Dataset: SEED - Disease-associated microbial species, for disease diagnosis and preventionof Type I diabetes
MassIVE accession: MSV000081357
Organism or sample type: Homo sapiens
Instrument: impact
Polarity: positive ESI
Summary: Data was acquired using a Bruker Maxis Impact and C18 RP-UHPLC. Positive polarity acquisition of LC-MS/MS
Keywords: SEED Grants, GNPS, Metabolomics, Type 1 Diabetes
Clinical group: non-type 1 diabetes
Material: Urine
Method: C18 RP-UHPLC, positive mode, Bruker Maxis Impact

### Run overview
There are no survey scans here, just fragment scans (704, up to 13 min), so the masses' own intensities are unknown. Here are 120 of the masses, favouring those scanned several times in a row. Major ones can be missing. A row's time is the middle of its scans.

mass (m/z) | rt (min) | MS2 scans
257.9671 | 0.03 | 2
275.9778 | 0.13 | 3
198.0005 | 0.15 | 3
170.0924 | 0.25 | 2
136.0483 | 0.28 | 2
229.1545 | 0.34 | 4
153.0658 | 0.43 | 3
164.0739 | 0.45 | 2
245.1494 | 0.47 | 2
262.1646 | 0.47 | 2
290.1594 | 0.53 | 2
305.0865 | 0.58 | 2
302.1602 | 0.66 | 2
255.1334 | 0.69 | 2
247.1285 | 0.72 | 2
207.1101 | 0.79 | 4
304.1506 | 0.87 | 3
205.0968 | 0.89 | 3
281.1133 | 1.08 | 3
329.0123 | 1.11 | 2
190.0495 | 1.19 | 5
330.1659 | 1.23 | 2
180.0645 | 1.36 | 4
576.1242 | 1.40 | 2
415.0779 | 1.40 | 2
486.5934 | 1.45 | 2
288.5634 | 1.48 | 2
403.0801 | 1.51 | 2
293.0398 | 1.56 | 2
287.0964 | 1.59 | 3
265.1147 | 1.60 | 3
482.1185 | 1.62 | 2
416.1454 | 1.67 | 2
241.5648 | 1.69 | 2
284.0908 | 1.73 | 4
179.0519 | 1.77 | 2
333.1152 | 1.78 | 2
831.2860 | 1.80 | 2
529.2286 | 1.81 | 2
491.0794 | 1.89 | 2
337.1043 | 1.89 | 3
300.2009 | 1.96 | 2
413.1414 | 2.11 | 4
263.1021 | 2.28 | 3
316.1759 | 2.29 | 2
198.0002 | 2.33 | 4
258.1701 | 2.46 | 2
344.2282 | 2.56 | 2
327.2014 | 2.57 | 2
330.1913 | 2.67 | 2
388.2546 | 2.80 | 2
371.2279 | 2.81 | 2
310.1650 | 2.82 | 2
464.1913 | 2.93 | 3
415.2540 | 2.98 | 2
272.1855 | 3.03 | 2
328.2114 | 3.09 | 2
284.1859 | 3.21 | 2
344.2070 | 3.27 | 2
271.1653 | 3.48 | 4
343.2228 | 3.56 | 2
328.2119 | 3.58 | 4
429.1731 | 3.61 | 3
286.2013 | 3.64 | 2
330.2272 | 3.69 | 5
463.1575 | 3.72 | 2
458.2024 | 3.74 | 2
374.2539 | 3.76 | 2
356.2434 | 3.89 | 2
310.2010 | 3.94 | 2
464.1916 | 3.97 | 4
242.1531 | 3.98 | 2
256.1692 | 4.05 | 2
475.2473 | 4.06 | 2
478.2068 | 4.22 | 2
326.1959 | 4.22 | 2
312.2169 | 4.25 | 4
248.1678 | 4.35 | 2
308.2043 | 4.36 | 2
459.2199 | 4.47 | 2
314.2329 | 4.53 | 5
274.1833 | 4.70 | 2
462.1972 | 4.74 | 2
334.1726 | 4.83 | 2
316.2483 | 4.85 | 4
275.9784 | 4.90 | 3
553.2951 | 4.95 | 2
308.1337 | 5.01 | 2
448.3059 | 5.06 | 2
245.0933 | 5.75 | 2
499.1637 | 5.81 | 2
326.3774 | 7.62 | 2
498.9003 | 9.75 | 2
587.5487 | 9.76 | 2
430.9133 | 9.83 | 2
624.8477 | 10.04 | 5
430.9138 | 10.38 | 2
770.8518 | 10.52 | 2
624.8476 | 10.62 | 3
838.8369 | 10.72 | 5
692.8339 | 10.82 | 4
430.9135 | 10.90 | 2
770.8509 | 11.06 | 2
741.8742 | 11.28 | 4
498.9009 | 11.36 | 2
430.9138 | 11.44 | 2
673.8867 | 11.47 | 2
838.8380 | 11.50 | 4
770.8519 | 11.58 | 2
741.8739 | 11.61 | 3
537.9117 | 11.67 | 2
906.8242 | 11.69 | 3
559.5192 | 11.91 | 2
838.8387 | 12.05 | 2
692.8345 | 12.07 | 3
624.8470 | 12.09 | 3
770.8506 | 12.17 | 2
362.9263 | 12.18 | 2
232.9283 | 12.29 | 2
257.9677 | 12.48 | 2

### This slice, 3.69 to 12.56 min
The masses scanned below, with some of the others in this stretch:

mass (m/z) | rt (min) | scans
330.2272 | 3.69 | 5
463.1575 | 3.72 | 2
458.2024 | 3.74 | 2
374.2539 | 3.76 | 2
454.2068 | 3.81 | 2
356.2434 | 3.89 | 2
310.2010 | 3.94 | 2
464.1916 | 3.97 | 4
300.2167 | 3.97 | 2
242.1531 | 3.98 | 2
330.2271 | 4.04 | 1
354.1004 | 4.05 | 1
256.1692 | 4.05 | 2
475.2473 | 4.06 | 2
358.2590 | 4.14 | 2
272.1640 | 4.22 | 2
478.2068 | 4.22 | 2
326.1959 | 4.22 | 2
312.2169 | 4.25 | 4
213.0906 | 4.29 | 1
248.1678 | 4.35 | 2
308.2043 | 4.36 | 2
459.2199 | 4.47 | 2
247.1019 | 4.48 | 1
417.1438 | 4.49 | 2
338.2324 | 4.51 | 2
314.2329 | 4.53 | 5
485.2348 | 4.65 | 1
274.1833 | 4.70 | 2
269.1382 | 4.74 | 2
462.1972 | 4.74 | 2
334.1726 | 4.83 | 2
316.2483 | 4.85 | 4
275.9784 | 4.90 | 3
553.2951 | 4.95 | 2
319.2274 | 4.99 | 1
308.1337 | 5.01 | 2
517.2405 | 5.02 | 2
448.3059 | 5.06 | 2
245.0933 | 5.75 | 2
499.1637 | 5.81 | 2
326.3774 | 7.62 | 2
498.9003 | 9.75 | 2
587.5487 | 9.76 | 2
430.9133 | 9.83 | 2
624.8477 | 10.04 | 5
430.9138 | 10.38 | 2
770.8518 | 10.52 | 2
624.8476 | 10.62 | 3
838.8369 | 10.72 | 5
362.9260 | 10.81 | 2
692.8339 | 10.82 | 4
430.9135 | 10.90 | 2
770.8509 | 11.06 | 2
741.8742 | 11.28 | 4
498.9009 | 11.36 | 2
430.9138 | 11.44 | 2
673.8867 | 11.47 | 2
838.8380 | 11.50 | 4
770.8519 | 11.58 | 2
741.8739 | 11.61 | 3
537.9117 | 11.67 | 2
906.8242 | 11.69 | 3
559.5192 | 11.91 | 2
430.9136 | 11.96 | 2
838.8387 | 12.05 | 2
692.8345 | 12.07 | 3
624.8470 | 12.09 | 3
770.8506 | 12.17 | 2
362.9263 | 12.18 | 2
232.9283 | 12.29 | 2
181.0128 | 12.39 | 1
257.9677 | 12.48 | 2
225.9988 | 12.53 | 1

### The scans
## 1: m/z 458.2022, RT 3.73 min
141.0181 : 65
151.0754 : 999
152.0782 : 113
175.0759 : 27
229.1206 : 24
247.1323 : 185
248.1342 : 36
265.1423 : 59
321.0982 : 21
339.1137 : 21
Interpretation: Likely formula C21H28O10 ([M+NH4]+, ion C21H32NO10+). Estimated probability 1.00.
Annotated peaks:
  m/z 141.0181 C6H5O4+
  m/z 151.0754 C9H11O2+
  m/z 247.1323 C15H19O3+
  m/z 265.1423 C15H21O4+
Structure candidates for C21H28O10 [M+NH4]+, most likely first:
  gamma-CEHC glucuronide, Cc1c(OC2OC(C(=O)O)C(O)C(O)C2O)cc2c(c1C)OC(C)(CCC(=O)O)CC2 0.45
  other 0.55

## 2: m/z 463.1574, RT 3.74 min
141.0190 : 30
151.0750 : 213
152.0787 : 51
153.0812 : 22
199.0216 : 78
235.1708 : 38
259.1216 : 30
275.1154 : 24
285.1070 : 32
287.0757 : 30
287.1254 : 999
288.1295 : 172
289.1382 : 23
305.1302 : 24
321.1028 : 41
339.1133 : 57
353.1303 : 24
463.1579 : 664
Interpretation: Elutes with scan 1, and the two masses fit one molecule, C21H28O10, as [M+NH4]+ there and [M+Na]+ here. So this ion is probably C21H28NaO10+.
Annotated peaks:
  m/z 151.0750 C9H11O2+
  m/z 199.0216 C6H8NaO6+
  m/z 287.1254 C15H20NaO4+
  m/z 463.1579 C21H28NaO10+ (precursor)

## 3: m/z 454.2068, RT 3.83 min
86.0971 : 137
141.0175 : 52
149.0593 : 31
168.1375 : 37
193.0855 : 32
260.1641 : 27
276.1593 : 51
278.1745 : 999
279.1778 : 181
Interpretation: Likely formula C22H31NO9 ([M+H]+, ion C22H32NO9+). Estimated probability 0.99. Class: Organooxygen compounds.
Annotated peaks:
  m/z 86.0971 C5H12N+
  m/z 141.0175 C6H5O4+
  m/z 276.1593 C16H22NO3+
  m/z 278.1745 C16H24NO3+
Structure candidates for C22H31NO9 [M+H]+, most likely first:
  O=C(O)C1OC(Oc2cc(CCCCC(=O)N3CCCCC3)ccc2O)C(O)C(O)C1O (in silico) 0.12
  O=C(O)C1OC(Oc2ccc(CCCCC(=O)N3CCCCC3)cc2O)C(O)C(O)C1O (in silico) 0.10
  other 0.78

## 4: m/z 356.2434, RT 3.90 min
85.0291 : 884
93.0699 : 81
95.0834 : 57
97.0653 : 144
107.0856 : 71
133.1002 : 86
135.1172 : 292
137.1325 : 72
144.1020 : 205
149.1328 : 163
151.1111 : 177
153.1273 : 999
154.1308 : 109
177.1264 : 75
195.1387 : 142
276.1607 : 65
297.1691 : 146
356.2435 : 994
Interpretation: acylcarnitine; CAR 12:2;O; C19H33NO5; [M+H]+.
Annotated peaks:
  m/z 85.0291 C4H5O2+
  m/z 93.0699 C7H9+
  m/z 97.0653 C6H9O+
  m/z 107.0856 C8H11+
  m/z 135.1172 C10H15+
  m/z 137.1325 C10H17+
  m/z 144.1020 C7H14NO2+
  m/z 149.1328 C11H17+
  m/z 151.1111 C10H15O+
  m/z 153.1273 C10H17O+
  m/z 195.1387 C12H19O2+
  m/z 276.1607 C16H22NO3+
  m/z 297.1691 C16H25O5+
  m/z 356.2435 C19H34NO5+ (precursor)

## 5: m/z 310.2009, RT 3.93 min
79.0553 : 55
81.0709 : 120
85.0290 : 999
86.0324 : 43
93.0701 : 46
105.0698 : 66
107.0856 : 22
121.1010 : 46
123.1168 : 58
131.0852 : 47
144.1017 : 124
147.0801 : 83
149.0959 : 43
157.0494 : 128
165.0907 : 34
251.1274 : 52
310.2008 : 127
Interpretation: CAR 10:3, C17H27NO4, [M+H]+; acylcarnitine by its class-specific fragments.
Annotated peaks:
  m/z 81.0709 C6H9+
  m/z 85.0290 C4H5O2+
  m/z 93.0701 C7H9+
  m/z 105.0698 C8H9+
  m/z 121.1010 C9H13+
  m/z 123.1168 C9H15+
  m/z 131.0852 C10H11+
  m/z 144.1017 C7H14NO2+
  m/z 147.0801 C10H11O+
  m/z 149.0959 C10H13O+
  m/z 157.0494 C7H9O4+
  m/z 251.1274 C14H19O4+
  m/z 310.2008 C17H28NO4+ (precursor)

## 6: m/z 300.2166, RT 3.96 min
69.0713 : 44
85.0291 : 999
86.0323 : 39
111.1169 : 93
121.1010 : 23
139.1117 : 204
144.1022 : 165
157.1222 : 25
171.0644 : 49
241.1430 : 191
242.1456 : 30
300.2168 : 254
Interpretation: [M+H]+ of CAR 9:1, C16H29NO4 (rule-based lipid annotation).
Annotated peaks:
  m/z 85.0291 C4H5O2+
  m/z 111.1169 C8H15+
  m/z 139.1117 C9H15O+
  m/z 144.1022 C7H14NO2+
  m/z 171.0644 C8H11O4+
  m/z 241.1430 C13H21O4+
  m/z 300.2168 C16H30NO4+ (precursor)

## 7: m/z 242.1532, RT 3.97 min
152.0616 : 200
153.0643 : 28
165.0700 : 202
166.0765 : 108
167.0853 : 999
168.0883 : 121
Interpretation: The ion is C16H20NO+. Estimated probability 1.00.
Annotated peaks:
  m/z 152.0616 C12H8+•
  m/z 165.0700 C13H9+
  m/z 167.0853 C13H11+

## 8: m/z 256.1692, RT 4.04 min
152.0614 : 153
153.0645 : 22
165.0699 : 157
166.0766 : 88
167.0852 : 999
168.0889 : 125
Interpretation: The ion is C17H22NO+. Estimated probability 1.00.
Annotated peaks:
  m/z 152.0614 C12H8+•
  m/z 167.0852 C13H11+

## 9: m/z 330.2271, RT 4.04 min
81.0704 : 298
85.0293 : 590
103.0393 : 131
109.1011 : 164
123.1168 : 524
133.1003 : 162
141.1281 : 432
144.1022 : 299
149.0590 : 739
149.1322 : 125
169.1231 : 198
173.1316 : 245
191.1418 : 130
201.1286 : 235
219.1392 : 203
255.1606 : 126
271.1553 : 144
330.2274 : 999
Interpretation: Level 3: CAR 10:1;O | C17H31NO5 | [M+H]+.
Annotated peaks:
  m/z 81.0704 C6H9+
  m/z 85.0293 C4H5O2+
  m/z 103.0393 C4H7O3+
  m/z 109.1011 C8H13+
  m/z 123.1168 C9H15+
  m/z 141.1281 C9H17O+
  m/z 144.1022 C7H14NO2+
  m/z 149.0590 C9H9O2+
  m/z 149.1322 C11H17+
  m/z 169.1231 C10H17O2+
  m/z 201.1286 C14H17O+
  m/z 219.1392 C14H19O2+
  m/z 255.1606 C14H23O4+
  m/z 271.1553 C14H23O5+
  m/z 330.2274 C17H32NO5+ (precursor)

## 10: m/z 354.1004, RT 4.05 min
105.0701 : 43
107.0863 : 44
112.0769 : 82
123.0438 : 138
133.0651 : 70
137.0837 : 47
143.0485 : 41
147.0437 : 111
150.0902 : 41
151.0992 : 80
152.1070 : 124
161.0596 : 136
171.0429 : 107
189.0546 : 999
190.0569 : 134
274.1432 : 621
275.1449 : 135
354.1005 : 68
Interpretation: Likely formula C16H19NO6S ([M+H]+, ion C16H20NO6S+). Estimated probability 0.99.
Annotated peaks:
  m/z 105.0701 C8H9+
  m/z 107.0863 C8H11+
  m/z 123.0438 C7H7O2+
  m/z 133.0651 C9H9O+
  m/z 143.0485 C10H7O+
  m/z 147.0437 C9H7O2+
  m/z 152.1070 C9H14NO+
  m/z 161.0596 C10H9O2+
  m/z 189.0546 C11H9O3+
  m/z 274.1432 C16H20NO3+
  m/z 354.1005 C16H20NO6S+ (precursor)
Structure candidates for C16H19NO6S [M+H]+, most likely first:
  O=C(C=CC=Cc1ccc(O)c(OS(=O)(=O)O)c1)N1CCCCC1 (in silico) 0.08
  O=C(C=CC=Cc1ccc(OS(=O)(=O)O)c(O)c1)N1CCCCC1 (in silico) 0.07
  other 0.85

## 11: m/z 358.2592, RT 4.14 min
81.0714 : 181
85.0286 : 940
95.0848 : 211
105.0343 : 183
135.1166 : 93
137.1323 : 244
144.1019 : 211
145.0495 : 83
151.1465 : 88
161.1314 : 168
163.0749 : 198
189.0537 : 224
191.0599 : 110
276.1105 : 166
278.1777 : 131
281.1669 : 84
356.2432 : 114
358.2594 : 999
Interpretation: acylcarnitine; CAR 12:1;O; C19H35NO5; [M+H]+.
Annotated peaks:
  m/z 85.0286 C4H5O2+
  m/z 95.0848 C7H11+
  m/z 105.0343 C7H5O+
  m/z 135.1166 C10H15+
  m/z 137.1323 C10H17+
  m/z 144.1019 C7H14NO2+
  m/z 145.0495 C6H9O4+
  m/z 163.0749 C10H11O2+
  m/z 358.2594 C19H36NO5+ (precursor)

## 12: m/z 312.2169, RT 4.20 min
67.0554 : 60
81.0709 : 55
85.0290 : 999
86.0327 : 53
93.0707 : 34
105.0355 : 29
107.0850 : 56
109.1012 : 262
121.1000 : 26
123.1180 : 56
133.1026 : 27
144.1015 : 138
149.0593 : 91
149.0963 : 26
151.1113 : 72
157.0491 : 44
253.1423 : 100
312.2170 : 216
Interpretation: Level 3: CAR 10:2 | C17H29NO4 | [M+H]+.
Annotated peaks:
  m/z 81.0709 C6H9+
  m/z 85.0290 C4H5O2+
  m/z 107.0850 C8H11+
  m/z 109.1012 C8H13+
  m/z 144.1015 C7H14NO2+
  m/z 149.0593 C9H9O2+
  m/z 151.1113 C10H15O+
  m/z 157.0491 C7H9O4+
  m/z 253.1423 C14H21O4+
  m/z 312.2170 C17H30NO4+ (precursor)

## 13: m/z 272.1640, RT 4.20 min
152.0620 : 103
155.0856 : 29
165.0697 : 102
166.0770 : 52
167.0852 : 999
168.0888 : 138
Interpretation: C17H21NO2, seen as [M+H]+. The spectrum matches Diphenhydramine-N-oxide, C[N+](C)([O-])CCOC(c1ccccc1)c1ccccc1 (MSI level 2).
Annotated peaks:
  m/z 152.0620 C12H8+•
  m/z 155.0856 C12H11+
  m/z 167.0852 C13H11+ (piece *C(c1ccccc1)c1ccccc1)

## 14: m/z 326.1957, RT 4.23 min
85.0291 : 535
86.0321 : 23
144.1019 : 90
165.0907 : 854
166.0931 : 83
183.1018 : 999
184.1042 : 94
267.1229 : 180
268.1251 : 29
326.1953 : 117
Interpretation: Level 3: CAR 10:3;O | C17H27NO5 | [M+H]+.
Annotated peaks:
  m/z 85.0291 C4H5O2+
  m/z 144.1019 C7H14NO2+
  m/z 165.0907 C10H13O2+
  m/z 183.1018 C10H15O3+
  m/z 267.1229 C14H19O5+
  m/z 326.1953 C17H28NO5+ (precursor)

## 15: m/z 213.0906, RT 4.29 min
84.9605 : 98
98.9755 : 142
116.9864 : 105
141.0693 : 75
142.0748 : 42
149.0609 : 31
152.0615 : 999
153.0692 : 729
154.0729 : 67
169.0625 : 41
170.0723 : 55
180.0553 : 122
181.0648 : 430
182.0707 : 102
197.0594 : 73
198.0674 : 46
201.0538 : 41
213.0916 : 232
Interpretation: The ion is C14H13O2+. Estimated probability 1.00. Class: Phenols.
Annotated peaks:
  m/z 141.0693 C11H9+
  m/z 152.0615 C12H8+•
  m/z 153.0692 C12H9+
  m/z 181.0648 C13H9O+
  m/z 197.0594 C13H9O2+
  m/z 213.0916 C14H13O2+ (precursor)

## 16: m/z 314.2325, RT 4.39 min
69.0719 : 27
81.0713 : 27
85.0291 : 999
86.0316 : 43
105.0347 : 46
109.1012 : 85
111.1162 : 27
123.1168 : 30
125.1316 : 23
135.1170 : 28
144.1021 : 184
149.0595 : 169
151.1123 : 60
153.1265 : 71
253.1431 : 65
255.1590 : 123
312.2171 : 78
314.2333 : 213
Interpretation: Lipid: CAR 10:1 (C17H31NO4, [M+H]+).
Annotated peaks:
  m/z 85.0291 C4H5O2+
  m/z 109.1012 C8H13+
  m/z 144.1021 C7H14NO2+
  m/z 149.0595 C9H9O2+
  m/z 151.1123 C10H15O+
  m/z 255.1590 C14H23O4+
  m/z 314.2333 C17H32NO4+ (precursor)

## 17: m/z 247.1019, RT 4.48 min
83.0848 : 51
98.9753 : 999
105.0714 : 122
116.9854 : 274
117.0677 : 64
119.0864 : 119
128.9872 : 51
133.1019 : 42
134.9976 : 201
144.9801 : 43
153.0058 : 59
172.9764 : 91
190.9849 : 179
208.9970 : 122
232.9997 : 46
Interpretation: Low-mass fragments fit 119.0864 C9H11+. Formula: undetermined. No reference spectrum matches.

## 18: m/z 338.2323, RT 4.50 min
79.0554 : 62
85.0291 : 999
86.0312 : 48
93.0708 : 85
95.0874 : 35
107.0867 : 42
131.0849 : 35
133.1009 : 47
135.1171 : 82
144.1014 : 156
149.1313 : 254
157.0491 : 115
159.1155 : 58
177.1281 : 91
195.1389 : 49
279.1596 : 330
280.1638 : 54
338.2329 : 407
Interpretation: Level 3: CAR 12:3 | C19H31NO4 | [M+H]+.
Annotated peaks:
  m/z 85.0291 C4H5O2+
  m/z 93.0708 C7H9+
  m/z 133.1009 C10H13+
  m/z 135.1171 C10H15+
  m/z 144.1014 C7H14NO2+
  m/z 157.0491 C7H9O4+
  m/z 177.1281 C12H17O+
  m/z 195.1389 C12H19O2+
  m/z 279.1596 C16H23O4+
  m/z 338.2329 C19H32NO4+ (precursor)

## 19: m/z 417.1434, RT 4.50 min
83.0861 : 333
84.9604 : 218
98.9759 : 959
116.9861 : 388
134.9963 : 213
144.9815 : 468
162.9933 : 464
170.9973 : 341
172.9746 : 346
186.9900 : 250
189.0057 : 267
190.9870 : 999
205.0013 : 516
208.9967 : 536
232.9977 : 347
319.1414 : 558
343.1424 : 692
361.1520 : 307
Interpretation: Likely metal adduct ion. Estimated probability 0.66.

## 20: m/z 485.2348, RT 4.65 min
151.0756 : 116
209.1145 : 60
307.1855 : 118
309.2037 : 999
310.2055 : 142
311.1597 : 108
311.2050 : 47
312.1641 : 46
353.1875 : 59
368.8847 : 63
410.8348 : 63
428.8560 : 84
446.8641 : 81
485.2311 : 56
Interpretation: Likely formula C22H38O10 ([M+Na]+, ion C22H38NaO10+). Estimated probability 0.90.
Annotated peaks:
  m/z 151.0756 C9H11O2+
  m/z 209.1145 C10H18NaO3+
  m/z 309.2037 C16H30NaO4+
  m/z 311.2050 C14H31O7+
  m/z 485.2311 C22H38NaO10+ (precursor)

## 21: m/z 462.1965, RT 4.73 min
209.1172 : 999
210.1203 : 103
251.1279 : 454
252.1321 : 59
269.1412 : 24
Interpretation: Likely formula C20H28O11 ([M+NH4]+, ion C20H32NO11+). Estimated probability 0.99.
Annotated peaks:
  m/z 209.1172 C12H17O3+
  m/z 251.1279 C14H19O4+

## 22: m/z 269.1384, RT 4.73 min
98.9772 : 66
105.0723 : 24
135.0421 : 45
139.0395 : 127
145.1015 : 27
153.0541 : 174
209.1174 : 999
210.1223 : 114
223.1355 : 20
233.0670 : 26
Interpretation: The ion is C14H21O5+. This ion alone may not settle the call. Estimated probability 0.97.
Annotated peaks:
  m/z 139.0395 C7H7O3+
  m/z 153.0541 C8H9O3+
  m/z 209.1174 C12H17O3+

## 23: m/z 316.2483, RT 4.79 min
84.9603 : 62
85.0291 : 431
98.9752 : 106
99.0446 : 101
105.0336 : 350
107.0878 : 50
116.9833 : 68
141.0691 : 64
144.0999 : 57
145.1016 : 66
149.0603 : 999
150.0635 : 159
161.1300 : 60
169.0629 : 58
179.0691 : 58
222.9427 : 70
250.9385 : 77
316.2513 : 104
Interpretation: The ion is C17H34NO4+. Estimated probability 1.00. Class: Fatty Acyls.
Annotated peaks:
  m/z 85.0291 C4H5O2+
  m/z 99.0446 C5H7O2+
  m/z 105.0336 C7H5O+
  m/z 141.0691 C11H9+
  m/z 145.1016 C11H13+
  m/z 149.0603 C9H9O2+
  m/z 316.2513 C17H34NO4+ (precursor)

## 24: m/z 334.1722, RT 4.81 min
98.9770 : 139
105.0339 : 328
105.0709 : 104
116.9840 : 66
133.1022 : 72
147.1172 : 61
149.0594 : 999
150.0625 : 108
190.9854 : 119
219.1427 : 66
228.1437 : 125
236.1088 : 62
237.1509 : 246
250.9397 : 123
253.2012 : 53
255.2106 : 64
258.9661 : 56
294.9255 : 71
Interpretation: Low-mass fragments fit 147.1172 C11H15+. Ranked ion formulas (unconfirmed): C18H22F2N3O+ 0.09. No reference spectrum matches.

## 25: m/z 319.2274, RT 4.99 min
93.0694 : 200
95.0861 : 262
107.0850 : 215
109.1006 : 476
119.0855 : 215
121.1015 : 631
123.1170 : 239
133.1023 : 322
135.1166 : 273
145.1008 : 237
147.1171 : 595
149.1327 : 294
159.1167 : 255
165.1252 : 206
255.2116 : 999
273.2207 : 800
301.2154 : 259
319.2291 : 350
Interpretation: The ion is C20H31O3+. Estimated probability 1.00. Class: Prenol lipids.
Annotated peaks:
  m/z 93.0694 C7H9+
  m/z 95.0861 C7H11+
  m/z 107.0850 C8H11+
  m/z 109.1006 C8H13+
  m/z 119.0855 C9H11+
  m/z 121.1015 C9H13+
  m/z 123.1170 C9H15+
  m/z 133.1023 C10H13+
  m/z 135.1166 C10H15+
  m/z 145.1008 C11H13+
  m/z 147.1171 C11H15+
  m/z 149.1327 C11H17+
  m/z 159.1167 C12H15+
  m/z 255.2116 C19H27+
  m/z 273.2207 C19H29O+
  m/z 301.2154 C20H29O2+
  m/z 319.2291 C20H31O3+ (precursor)

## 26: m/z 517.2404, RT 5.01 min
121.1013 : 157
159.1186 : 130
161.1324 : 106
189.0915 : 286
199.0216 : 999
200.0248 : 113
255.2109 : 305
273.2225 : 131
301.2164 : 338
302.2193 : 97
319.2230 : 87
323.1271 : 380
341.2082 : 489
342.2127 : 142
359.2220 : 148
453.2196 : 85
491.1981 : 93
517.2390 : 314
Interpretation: Likely formula C26H38O9 ([M+Na]+, ion C26H38NaO9+). This ion alone may not settle the call. Estimated probability 0.75.
Annotated peaks:
  m/z 121.1013 C9H13+
  m/z 161.1324 C12H17+
  m/z 189.0915 C12H13O2+
  m/z 199.0216 C6H8NaO6+
  m/z 255.2109 C19H27+
  m/z 273.2225 C19H29O+
  m/z 301.2164 C20H29O2+
  m/z 319.2230 C18H32NaO3+
  m/z 323.1271 C18H20NaO4+
  m/z 341.2082 C20H30NaO3+
  m/z 359.2220 C22H31O4+
  m/z 517.2390 C26H38NaO9+ (precursor)

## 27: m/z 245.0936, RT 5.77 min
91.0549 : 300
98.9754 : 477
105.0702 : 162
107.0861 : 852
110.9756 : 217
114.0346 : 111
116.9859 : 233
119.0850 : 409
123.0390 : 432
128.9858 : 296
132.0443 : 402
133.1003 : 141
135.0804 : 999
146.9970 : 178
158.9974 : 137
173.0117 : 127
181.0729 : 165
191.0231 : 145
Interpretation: Low-mass fragments fit 119.0850 C9H11+, 107.0861 C8H11+, 105.0702 C8H9+, 91.0549 C7H7+. Formula: undetermined. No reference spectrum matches.

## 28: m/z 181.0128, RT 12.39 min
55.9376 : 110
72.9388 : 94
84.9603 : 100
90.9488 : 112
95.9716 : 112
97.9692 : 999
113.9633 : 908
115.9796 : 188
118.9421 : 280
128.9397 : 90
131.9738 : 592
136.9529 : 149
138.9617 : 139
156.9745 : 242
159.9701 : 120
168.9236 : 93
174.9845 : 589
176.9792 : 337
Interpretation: Likely inorganic or metal-containing ion. Estimated probability 0.80.

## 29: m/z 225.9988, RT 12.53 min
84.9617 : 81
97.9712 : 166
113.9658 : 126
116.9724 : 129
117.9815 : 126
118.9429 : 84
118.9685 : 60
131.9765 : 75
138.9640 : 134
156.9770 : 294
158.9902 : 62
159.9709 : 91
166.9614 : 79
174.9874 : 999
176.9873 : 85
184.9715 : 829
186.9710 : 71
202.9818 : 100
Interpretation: Likely inorganic or metal-containing ion. Estimated probability 0.80.

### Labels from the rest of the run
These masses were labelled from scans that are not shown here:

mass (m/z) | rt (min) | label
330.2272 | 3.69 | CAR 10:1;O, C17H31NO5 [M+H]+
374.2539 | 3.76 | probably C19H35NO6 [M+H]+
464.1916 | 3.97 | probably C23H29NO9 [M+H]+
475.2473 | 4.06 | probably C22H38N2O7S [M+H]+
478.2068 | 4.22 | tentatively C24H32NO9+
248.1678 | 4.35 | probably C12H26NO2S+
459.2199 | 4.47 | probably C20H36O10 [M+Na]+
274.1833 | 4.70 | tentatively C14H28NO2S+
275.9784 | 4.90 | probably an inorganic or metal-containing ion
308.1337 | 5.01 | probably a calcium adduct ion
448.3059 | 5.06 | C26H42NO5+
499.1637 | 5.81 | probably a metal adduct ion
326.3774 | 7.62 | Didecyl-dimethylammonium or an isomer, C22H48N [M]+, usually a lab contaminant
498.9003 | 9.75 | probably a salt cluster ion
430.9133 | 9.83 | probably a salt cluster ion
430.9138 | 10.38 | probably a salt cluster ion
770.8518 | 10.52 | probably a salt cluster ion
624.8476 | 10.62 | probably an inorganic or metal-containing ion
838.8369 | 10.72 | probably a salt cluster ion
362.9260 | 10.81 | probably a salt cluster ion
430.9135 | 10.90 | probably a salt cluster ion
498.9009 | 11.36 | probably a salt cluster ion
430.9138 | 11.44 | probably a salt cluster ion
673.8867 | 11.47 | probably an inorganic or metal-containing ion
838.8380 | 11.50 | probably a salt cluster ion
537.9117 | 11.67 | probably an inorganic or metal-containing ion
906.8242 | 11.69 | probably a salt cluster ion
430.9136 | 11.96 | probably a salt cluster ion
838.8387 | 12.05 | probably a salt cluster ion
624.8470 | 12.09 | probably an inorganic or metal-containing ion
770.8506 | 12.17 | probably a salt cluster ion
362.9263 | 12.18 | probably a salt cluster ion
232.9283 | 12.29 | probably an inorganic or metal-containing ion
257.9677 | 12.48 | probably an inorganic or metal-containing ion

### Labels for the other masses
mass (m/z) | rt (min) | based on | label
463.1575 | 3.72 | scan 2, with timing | probably [M+Na]+ of the molecule that gives 458.2024 (C21H28O10)
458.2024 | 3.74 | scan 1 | probably C21H28O10 [M+NH4]+
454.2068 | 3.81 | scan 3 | probably C22H31NO9 [M+H]+
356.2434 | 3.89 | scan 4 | CAR 12:2;O, C19H33NO5 [M+H]+
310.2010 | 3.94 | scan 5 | CAR 10:3, C17H27NO4 [M+H]+
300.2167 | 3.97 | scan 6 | CAR 9:1, C16H29NO4 [M+H]+
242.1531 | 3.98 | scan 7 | C16H20NO+
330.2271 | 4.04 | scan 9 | CAR 10:1;O, C17H31NO5 [M+H]+
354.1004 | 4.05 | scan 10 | probably C16H19NO6S [M+H]+
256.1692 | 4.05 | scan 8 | C17H22NO+
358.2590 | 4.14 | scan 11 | CAR 12:1;O, C19H35NO5 [M+H]+
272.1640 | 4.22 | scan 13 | putatively Diphenhydramine-N-oxide, C17H21NO2 [M+H]+
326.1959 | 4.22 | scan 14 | CAR 10:3;O, C17H27NO5 [M+H]+
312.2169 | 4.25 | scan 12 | CAR 10:2, C17H29NO4 [M+H]+
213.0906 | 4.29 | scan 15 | C14H13O2+
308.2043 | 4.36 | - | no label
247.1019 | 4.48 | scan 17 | no label
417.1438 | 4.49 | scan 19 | probably a metal adduct ion
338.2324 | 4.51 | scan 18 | CAR 12:3, C19H31NO4 [M+H]+
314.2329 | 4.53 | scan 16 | CAR 10:1, C17H31NO4 [M+H]+
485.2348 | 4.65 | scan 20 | probably C22H38O10 [M+Na]+
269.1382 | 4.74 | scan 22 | probably C14H21O5+
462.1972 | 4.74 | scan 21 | probably C20H28O11 [M+NH4]+
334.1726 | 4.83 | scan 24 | no label
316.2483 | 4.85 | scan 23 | C17H34NO4+
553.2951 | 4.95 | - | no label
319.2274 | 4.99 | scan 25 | C20H31O3+
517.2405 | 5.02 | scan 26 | probably C26H38O9 [M+Na]+
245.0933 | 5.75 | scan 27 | no label
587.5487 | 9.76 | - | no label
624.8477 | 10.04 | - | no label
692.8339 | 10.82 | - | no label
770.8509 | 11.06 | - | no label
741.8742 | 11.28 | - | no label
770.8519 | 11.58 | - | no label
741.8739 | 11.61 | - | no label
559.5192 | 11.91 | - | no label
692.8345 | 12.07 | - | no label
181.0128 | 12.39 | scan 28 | probably an inorganic or metal-containing ion
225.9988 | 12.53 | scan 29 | probably an inorganic or metal-containing ion

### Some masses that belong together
- At 3.74 min, 2 masses probably come from one molecule, C21H28O10: 458.2024 [M+NH4]+ and 463.1575 [M+Na]+.